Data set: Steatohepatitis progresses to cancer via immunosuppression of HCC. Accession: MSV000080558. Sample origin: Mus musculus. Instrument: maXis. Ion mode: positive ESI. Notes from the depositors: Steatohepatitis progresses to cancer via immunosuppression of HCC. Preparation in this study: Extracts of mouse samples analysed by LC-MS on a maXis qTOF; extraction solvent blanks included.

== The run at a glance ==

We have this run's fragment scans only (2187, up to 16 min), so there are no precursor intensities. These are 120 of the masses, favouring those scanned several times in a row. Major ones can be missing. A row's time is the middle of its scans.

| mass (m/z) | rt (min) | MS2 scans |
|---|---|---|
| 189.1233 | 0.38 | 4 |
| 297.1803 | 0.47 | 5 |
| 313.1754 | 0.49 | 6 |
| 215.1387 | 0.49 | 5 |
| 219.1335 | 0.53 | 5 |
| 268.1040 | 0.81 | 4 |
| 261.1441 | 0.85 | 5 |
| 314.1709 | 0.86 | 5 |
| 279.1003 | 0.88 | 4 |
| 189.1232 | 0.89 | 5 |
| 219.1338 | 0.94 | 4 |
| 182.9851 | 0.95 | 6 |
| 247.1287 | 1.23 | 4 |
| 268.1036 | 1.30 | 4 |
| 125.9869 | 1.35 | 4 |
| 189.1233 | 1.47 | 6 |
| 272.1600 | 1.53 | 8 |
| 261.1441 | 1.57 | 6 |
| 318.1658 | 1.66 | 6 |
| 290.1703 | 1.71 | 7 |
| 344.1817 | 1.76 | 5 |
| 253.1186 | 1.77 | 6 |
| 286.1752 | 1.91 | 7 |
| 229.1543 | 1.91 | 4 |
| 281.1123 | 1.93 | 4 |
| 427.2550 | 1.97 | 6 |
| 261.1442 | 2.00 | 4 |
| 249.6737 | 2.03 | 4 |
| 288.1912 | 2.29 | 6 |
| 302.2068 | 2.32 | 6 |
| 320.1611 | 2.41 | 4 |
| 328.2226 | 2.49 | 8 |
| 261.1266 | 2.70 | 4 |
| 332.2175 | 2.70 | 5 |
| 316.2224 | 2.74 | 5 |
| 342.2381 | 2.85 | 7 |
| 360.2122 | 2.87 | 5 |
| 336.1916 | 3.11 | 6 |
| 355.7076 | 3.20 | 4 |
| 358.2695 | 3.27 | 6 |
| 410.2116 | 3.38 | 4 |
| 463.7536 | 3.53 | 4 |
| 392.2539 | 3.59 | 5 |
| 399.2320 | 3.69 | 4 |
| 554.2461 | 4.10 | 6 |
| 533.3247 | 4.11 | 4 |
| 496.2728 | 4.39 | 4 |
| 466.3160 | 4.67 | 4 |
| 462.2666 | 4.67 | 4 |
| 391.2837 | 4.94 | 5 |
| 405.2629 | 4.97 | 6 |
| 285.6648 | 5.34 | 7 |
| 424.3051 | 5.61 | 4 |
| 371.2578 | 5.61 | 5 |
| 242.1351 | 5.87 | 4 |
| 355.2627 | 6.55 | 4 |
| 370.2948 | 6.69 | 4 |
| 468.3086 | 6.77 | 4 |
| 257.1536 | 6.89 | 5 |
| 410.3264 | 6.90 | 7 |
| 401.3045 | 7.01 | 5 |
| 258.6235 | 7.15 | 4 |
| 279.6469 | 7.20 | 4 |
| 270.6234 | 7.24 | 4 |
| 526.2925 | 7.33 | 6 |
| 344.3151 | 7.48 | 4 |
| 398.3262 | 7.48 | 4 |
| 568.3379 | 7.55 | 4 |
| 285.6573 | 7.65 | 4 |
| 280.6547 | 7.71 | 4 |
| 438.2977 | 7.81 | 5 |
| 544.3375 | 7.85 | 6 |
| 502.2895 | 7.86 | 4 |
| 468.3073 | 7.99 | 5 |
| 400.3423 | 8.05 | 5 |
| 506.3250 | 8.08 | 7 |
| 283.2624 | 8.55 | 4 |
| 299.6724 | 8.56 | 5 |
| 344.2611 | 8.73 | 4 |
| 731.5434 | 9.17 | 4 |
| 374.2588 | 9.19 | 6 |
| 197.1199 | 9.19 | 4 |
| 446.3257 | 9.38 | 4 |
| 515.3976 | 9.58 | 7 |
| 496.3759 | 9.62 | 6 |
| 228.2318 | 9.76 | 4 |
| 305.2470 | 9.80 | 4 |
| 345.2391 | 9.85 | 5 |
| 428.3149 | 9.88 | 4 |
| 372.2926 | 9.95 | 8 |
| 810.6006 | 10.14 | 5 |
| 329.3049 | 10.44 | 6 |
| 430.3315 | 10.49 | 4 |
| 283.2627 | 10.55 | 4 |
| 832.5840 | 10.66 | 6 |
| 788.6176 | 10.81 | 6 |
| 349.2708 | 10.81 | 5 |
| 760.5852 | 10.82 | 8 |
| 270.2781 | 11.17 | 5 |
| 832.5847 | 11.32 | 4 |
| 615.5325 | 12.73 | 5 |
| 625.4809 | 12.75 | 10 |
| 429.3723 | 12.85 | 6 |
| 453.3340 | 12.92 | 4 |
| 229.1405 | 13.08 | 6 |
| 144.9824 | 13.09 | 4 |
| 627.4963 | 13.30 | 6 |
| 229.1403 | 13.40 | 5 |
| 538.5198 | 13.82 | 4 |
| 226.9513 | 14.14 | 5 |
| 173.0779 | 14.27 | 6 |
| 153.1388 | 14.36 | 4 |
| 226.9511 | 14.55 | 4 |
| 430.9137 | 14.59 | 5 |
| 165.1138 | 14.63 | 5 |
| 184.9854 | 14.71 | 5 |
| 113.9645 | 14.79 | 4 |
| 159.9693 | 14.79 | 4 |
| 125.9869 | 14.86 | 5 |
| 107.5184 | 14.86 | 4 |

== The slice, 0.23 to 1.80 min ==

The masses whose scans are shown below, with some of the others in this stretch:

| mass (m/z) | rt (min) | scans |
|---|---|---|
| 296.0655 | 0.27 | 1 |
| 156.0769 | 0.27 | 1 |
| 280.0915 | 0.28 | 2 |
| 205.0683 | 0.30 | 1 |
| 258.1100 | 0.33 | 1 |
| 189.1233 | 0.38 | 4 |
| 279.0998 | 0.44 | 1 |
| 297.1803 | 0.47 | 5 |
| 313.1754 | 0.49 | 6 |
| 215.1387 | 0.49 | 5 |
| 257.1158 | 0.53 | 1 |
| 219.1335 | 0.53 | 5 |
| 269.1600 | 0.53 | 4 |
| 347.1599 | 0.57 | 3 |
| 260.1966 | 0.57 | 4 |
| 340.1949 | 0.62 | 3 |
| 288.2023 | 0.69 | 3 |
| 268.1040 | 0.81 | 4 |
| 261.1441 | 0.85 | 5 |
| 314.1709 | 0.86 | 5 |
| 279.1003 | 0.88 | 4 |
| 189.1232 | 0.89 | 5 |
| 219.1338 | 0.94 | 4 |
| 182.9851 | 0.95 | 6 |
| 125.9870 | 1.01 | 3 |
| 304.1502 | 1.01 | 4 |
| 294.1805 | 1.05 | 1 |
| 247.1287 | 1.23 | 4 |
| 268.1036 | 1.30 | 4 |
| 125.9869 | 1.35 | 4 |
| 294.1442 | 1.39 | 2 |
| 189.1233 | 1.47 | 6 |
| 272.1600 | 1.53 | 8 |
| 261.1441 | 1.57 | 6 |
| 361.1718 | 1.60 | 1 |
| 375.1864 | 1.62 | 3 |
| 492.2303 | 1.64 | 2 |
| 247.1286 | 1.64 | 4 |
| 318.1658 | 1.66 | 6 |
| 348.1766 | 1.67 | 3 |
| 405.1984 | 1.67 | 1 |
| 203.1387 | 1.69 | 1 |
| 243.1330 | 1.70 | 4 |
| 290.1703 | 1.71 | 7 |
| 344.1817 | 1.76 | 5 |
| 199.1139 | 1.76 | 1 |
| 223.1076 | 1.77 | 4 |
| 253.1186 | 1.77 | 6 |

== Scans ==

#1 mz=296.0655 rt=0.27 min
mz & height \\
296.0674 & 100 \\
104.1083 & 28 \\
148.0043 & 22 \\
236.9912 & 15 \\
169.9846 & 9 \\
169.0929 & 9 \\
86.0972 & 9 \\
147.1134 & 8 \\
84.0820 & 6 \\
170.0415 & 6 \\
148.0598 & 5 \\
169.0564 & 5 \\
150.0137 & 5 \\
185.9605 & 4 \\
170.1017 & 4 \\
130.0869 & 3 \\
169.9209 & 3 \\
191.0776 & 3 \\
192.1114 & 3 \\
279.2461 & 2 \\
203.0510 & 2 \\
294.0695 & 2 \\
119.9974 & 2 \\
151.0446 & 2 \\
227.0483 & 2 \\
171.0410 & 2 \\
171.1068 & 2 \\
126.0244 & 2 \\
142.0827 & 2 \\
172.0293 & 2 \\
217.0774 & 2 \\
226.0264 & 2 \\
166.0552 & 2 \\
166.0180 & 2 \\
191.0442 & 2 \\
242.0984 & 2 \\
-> Ion formula C8H20KNO6P+; adduct and structure open. This scan alone may not settle the call.

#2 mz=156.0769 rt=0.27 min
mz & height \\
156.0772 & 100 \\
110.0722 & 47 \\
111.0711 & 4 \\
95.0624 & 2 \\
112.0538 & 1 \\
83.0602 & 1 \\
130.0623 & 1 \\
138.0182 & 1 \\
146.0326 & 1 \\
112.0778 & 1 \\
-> Likely histidine, NC(Cc1c[nH]cn1)C(=O)O (C6H9N3O2, [M+H]+). Class: Carboxylic acids and derivatives. This scan alone may not settle the call.
Structure candidates for C6H9N3O2 [M+H]+, most likely first:
histidine, NC(Cc1c[nH]cn1)C(=O)O: 0.84
not listed: 0.16
Annotated peaks:
110.0722 = C5H8N3+ histidine immonium
156.0772 = precursor

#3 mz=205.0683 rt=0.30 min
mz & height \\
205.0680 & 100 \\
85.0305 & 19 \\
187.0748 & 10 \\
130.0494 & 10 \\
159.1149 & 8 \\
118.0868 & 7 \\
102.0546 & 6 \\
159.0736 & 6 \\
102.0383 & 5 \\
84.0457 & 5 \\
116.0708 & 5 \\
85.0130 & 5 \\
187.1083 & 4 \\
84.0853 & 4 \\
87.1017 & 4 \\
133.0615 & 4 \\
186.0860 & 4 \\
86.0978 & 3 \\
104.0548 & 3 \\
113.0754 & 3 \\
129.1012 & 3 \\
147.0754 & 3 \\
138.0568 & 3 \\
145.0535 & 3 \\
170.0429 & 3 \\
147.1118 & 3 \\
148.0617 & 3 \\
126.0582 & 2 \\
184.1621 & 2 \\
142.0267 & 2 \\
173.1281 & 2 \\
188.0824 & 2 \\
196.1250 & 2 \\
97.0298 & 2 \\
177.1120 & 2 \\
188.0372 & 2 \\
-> By mass alone: 130.0494 C5H8NO3+, 102.0546 C4H8NO2+.

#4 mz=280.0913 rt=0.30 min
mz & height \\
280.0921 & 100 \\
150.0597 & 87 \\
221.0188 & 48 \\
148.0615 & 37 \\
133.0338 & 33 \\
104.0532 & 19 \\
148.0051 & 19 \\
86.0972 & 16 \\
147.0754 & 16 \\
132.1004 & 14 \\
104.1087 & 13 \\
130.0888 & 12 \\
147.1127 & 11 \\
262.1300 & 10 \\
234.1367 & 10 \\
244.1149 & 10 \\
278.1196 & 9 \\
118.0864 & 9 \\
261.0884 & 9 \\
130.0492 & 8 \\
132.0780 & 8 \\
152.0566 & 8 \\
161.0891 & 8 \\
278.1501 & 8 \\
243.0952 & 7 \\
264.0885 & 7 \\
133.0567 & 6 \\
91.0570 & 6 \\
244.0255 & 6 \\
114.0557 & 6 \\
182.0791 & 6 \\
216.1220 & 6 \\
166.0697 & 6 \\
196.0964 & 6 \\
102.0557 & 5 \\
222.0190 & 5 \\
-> Ion formula C8H20NNaO6P+; adduct and structure open. This scan alone may not settle the call.

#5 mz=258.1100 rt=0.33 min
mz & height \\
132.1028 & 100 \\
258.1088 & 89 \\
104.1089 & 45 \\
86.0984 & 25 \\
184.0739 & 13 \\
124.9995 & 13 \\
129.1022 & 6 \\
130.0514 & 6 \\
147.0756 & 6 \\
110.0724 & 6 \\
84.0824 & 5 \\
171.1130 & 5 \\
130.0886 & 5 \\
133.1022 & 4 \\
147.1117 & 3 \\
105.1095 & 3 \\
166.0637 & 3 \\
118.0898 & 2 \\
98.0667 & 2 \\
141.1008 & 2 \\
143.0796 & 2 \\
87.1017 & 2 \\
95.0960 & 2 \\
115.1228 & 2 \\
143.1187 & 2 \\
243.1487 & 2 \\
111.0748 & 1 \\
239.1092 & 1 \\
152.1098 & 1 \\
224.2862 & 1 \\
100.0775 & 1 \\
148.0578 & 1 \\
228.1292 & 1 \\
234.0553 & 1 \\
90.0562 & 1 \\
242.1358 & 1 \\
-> Ion formula C8H21NO6P+; adduct and structure open. Class: Glycerophospholipids. This scan alone may not settle the call.
Annotated peaks:
124.9995 = C2H6O4P+
132.1028 = C6H14NO2+
184.0739 = C5H15NO4P+ (loss of C3H6O2)
258.1088 = precursor

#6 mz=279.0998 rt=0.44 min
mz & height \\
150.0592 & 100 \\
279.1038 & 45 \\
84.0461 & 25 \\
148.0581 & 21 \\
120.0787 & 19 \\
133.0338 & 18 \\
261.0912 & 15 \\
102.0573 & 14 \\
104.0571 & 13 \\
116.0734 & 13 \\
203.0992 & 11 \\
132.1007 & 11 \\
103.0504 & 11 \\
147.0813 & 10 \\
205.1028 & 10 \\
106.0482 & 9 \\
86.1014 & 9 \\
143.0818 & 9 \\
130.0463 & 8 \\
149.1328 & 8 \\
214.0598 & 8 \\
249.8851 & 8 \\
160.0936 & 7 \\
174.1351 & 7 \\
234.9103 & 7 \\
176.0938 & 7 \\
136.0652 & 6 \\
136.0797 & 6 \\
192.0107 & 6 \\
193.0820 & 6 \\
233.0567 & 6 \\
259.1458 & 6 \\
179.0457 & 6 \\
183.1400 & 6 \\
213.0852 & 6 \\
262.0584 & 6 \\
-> By mass alone: 143.0818 C6H11N2O2+, 103.0504 C3H7N2O2+. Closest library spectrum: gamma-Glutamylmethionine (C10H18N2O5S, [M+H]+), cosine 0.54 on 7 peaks; too weak to name it.

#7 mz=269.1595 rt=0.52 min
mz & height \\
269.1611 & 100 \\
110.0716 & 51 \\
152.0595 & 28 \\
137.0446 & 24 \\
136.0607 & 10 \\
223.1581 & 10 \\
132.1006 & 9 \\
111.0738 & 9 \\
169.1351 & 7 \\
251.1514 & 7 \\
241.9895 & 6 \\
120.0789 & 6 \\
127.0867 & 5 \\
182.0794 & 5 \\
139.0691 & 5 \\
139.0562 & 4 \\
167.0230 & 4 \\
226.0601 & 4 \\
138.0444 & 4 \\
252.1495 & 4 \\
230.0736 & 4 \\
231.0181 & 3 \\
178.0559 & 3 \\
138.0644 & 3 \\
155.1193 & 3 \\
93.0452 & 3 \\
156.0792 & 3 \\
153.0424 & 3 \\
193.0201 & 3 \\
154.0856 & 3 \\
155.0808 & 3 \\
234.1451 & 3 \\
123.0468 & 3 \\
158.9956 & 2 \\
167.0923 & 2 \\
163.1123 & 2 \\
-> Best ion formula, uncertain: C12H21N4O3+. This scan alone may not settle the call.

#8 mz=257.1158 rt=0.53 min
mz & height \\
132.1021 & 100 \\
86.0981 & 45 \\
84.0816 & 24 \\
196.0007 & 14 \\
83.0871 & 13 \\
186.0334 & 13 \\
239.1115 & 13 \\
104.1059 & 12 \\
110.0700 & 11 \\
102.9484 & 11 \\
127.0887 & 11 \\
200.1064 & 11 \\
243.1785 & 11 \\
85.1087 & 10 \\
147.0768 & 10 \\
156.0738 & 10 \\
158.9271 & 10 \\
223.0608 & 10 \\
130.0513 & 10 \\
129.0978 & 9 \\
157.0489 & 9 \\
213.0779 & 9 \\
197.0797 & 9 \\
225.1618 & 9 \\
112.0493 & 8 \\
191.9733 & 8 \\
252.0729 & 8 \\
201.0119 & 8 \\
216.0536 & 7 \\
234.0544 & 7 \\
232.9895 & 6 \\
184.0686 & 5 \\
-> By mass alone: 132.1021 C6H14NO2+, 84.0816 C5H10N+. Possible markers: 84.0816 (lysine or pipecolate immonium).

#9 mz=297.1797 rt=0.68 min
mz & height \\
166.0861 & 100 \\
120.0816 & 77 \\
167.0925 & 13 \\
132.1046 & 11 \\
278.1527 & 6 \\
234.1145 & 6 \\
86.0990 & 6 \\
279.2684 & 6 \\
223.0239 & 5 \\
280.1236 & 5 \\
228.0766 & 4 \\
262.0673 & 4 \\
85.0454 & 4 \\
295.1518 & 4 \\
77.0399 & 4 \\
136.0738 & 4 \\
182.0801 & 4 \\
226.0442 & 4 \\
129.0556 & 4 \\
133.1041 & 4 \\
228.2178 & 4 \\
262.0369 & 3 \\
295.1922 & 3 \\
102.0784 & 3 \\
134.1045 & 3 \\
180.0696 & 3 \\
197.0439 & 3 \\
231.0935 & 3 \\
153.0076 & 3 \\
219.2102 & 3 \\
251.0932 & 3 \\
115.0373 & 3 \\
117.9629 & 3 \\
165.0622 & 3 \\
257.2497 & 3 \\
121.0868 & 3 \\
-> By mass alone: 120.0816 C8H10N+. Possible markers: 120.0816 (phenylalanine immonium). Tentative formulas, best first: C15H25N2O4+, score 0.08.

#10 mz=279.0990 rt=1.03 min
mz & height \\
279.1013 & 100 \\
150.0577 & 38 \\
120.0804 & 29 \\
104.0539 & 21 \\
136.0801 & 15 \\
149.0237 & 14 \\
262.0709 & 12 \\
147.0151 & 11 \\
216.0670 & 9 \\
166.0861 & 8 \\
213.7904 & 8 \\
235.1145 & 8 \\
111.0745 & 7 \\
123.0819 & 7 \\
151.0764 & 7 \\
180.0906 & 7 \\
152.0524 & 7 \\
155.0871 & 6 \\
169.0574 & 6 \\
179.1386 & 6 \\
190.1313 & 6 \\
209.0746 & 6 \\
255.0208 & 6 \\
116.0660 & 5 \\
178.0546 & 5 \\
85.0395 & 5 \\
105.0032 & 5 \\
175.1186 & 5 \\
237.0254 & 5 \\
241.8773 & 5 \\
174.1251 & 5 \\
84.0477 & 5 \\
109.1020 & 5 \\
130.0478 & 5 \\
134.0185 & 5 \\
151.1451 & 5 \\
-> Neutral losses: C5H7NO3 to 150.0577. By mass alone: 120.0804 C8H10N+, 109.1020 C8H13+, 85.0395 C3H5N2O+. Possible markers: 120.0804 (phenylalanine immonium).

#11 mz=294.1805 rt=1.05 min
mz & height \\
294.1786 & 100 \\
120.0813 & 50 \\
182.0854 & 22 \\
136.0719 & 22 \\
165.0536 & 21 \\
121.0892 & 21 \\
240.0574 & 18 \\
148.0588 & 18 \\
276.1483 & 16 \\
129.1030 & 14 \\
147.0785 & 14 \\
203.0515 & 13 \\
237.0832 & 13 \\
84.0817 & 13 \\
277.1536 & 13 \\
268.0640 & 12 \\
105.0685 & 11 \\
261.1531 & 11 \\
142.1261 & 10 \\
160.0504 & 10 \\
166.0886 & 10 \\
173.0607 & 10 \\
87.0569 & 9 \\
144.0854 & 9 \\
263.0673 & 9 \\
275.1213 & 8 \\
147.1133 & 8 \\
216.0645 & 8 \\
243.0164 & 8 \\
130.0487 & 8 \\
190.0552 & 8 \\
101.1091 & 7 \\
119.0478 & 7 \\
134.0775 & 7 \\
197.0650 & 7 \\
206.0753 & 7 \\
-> Neutral losses: NH3 to 277.1536. By mass alone: 147.1133 C6H15N2O2+, 129.1030 C6H13N2O+, 120.0813 C8H10N+. Possible markers: 120.0813 (phenylalanine immonium).

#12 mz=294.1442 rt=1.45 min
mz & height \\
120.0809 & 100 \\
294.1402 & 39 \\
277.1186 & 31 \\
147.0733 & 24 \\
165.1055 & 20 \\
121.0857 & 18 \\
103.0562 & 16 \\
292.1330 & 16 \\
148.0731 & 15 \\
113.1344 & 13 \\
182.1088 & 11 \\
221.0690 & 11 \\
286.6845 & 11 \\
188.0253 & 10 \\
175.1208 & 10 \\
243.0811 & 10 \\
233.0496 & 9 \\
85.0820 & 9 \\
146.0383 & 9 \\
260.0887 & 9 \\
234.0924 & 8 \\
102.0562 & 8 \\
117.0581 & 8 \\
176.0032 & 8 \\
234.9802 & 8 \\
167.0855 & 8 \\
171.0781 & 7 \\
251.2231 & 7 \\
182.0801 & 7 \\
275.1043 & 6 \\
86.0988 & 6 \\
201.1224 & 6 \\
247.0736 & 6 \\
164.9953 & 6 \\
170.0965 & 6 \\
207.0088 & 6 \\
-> C14H20N3O4+; most likely C14H19N3O4 as [M+H]+. No structure assigned. Class: Carboxylic acids and derivatives.
Structure candidates for C14H19N3O4 [M+H]+, most likely first:
Phenylalanyl-Gamma-glutamate, NC(CCC(=O)NC(=O)C(N)Cc1ccccc1)C(=O)O: 0.07
Phe-Gln, NC(=O)CCC(NC(=O)C(N)Cc1ccccc1)C(=O)O: 0.04
Phe-Gly-Ala, CC(NC(=O)CNC(=O)C(N)Cc1ccccc1)C(=O)O: 0.04
not listed: 0.85
Annotated peaks:
120.0809 = C8H10N+
167.0855 = C13H11+
170.0965 = C12H12N+
221.0690 = C11H11NO4+•
277.1186 = C14H17N2O4+ (loss of NH3)

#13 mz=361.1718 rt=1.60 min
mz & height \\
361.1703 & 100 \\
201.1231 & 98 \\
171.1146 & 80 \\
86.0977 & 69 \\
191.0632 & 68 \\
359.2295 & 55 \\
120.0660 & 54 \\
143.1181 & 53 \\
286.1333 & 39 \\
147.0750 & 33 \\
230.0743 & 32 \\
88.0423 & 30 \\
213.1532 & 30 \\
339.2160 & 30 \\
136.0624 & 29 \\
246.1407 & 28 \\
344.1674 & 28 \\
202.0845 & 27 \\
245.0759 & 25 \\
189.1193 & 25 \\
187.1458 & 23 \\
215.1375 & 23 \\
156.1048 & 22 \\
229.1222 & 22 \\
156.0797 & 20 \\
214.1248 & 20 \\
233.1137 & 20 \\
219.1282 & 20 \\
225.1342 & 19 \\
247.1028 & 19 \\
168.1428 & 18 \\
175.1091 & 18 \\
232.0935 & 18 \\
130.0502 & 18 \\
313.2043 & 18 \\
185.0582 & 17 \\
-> By mass alone: 143.1181 C7H15N2O+, 130.0502 C5H8NO3+, 120.0660 C4H10NO3+.

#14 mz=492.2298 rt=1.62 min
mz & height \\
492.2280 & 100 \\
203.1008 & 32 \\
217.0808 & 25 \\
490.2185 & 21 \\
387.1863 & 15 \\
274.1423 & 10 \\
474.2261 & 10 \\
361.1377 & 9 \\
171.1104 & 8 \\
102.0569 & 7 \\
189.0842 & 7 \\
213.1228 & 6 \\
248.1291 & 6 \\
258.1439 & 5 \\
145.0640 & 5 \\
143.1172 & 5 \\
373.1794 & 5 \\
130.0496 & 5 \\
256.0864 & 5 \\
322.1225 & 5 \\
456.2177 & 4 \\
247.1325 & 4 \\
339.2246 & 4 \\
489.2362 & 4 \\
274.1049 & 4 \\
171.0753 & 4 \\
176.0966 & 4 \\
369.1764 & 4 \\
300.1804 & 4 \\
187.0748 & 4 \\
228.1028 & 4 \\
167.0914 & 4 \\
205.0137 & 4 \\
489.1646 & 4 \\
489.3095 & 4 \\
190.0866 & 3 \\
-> C19H34N5O10+; most likely C19H33N5O10 as [M+H]+. No structure assigned. Class: Polypeptides. This scan alone may not settle the call.
Annotated peaks:
130.0496 = C5H8NO3+
143.1172 = C7H15N2O+
167.0914 = C6H15O5+
171.0753 = C5H9N5O2+•
187.0748 = C12H11O2+
213.1228 = C10H17N2O3+
217.0808 = C6H11N5O4+•
228.1028 = C14H14NO2+
247.1325 = C15H19O3+
248.1291 = C14H18NO3+
256.0864 = C17H10N3+
258.1439 = C11H20N3O4+
300.1804 = C15H26NO5+
339.2246 = C13H31N4O6+
387.1863 = C16H27N4O7+
492.2280 = precursor

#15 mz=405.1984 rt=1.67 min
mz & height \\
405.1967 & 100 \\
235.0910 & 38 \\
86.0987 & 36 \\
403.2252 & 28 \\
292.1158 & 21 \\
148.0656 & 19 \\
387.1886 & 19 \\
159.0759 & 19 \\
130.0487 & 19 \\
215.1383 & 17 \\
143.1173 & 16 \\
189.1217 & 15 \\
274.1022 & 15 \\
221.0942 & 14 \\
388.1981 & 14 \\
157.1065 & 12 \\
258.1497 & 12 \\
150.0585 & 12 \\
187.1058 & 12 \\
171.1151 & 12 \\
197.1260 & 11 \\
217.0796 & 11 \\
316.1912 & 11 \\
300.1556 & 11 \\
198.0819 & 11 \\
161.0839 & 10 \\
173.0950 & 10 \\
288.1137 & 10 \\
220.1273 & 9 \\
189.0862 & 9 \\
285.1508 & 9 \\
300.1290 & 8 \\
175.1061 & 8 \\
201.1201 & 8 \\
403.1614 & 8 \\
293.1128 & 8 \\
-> Best ion formula, uncertain: C16H29N4O8+.

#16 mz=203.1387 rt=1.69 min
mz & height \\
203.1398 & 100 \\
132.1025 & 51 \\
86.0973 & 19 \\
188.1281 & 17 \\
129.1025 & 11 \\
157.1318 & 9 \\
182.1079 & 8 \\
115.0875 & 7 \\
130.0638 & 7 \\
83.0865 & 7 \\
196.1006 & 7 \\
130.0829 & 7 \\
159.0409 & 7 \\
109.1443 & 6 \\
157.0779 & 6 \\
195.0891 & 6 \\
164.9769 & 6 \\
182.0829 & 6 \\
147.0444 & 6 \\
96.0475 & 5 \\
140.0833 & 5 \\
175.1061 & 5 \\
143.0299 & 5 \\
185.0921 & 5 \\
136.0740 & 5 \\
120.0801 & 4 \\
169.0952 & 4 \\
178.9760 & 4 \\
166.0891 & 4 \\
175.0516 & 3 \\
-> C9H19N2O3+; most likely C9H18N2O3 as [M+H]+. No structure assigned.

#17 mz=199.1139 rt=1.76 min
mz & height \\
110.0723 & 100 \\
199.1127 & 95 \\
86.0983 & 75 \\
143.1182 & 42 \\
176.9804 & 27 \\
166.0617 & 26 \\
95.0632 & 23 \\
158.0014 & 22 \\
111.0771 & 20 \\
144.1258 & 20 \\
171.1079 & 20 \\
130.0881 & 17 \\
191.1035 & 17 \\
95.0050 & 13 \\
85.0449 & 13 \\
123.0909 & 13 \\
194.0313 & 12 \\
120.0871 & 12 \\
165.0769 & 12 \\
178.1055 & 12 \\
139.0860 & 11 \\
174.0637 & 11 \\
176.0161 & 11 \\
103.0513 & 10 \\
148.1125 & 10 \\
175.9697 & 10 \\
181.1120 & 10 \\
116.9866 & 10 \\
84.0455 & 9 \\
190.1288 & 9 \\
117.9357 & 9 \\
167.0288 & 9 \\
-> Unassigned.

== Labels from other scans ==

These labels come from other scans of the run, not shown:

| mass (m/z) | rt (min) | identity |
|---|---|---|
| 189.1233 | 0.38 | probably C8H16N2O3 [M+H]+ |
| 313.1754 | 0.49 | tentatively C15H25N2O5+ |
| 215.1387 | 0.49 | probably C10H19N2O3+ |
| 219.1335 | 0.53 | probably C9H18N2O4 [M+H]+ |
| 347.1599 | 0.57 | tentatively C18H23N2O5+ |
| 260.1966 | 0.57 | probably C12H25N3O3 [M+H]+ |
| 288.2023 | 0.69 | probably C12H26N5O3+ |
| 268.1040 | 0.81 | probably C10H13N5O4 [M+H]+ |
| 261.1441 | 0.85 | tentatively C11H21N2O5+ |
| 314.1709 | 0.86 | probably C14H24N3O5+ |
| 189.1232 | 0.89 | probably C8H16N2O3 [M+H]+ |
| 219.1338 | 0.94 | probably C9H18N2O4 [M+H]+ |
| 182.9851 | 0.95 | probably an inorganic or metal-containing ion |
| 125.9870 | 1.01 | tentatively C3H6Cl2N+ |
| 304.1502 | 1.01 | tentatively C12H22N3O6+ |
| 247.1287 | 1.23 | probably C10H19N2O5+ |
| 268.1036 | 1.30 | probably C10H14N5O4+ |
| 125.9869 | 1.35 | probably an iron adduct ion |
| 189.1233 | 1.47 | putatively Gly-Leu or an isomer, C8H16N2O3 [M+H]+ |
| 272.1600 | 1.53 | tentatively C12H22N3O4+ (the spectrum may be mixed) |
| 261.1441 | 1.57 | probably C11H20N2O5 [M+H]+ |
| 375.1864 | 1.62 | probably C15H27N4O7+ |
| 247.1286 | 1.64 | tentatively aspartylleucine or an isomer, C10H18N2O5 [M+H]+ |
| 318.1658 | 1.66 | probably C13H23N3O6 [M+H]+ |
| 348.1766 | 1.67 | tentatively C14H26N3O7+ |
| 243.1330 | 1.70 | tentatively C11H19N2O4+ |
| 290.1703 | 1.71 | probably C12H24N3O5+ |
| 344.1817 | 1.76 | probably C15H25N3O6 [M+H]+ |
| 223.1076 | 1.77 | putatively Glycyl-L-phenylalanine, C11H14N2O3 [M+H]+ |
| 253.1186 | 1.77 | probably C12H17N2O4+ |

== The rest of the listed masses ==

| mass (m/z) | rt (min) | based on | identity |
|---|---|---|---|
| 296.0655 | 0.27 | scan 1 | probably C8H20KNO6P+ |
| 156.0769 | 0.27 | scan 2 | likely histidine, C6H9N3O2 [M+H]+ |
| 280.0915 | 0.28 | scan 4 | probably C8H20NNaO6P+ |
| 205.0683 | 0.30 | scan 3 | unassigned |
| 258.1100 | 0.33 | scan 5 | probably C8H21NO6P+ |
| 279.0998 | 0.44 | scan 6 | unassigned |
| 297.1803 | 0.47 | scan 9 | unassigned |
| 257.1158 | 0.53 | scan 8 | unassigned |
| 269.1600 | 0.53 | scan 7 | tentatively C12H21N4O3+ |
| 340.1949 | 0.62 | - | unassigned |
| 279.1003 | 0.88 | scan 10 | unassigned |
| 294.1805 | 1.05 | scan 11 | unassigned |
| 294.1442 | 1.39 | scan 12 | probably C14H19N3O4 [M+H]+ |
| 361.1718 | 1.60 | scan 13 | unassigned |
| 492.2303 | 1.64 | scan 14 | probably C19H33N5O10 [M+H]+ |
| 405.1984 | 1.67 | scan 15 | tentatively C16H29N4O8+ |
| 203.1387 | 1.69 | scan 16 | probably C9H18N2O3 [M+H]+ |
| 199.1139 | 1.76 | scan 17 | unassigned |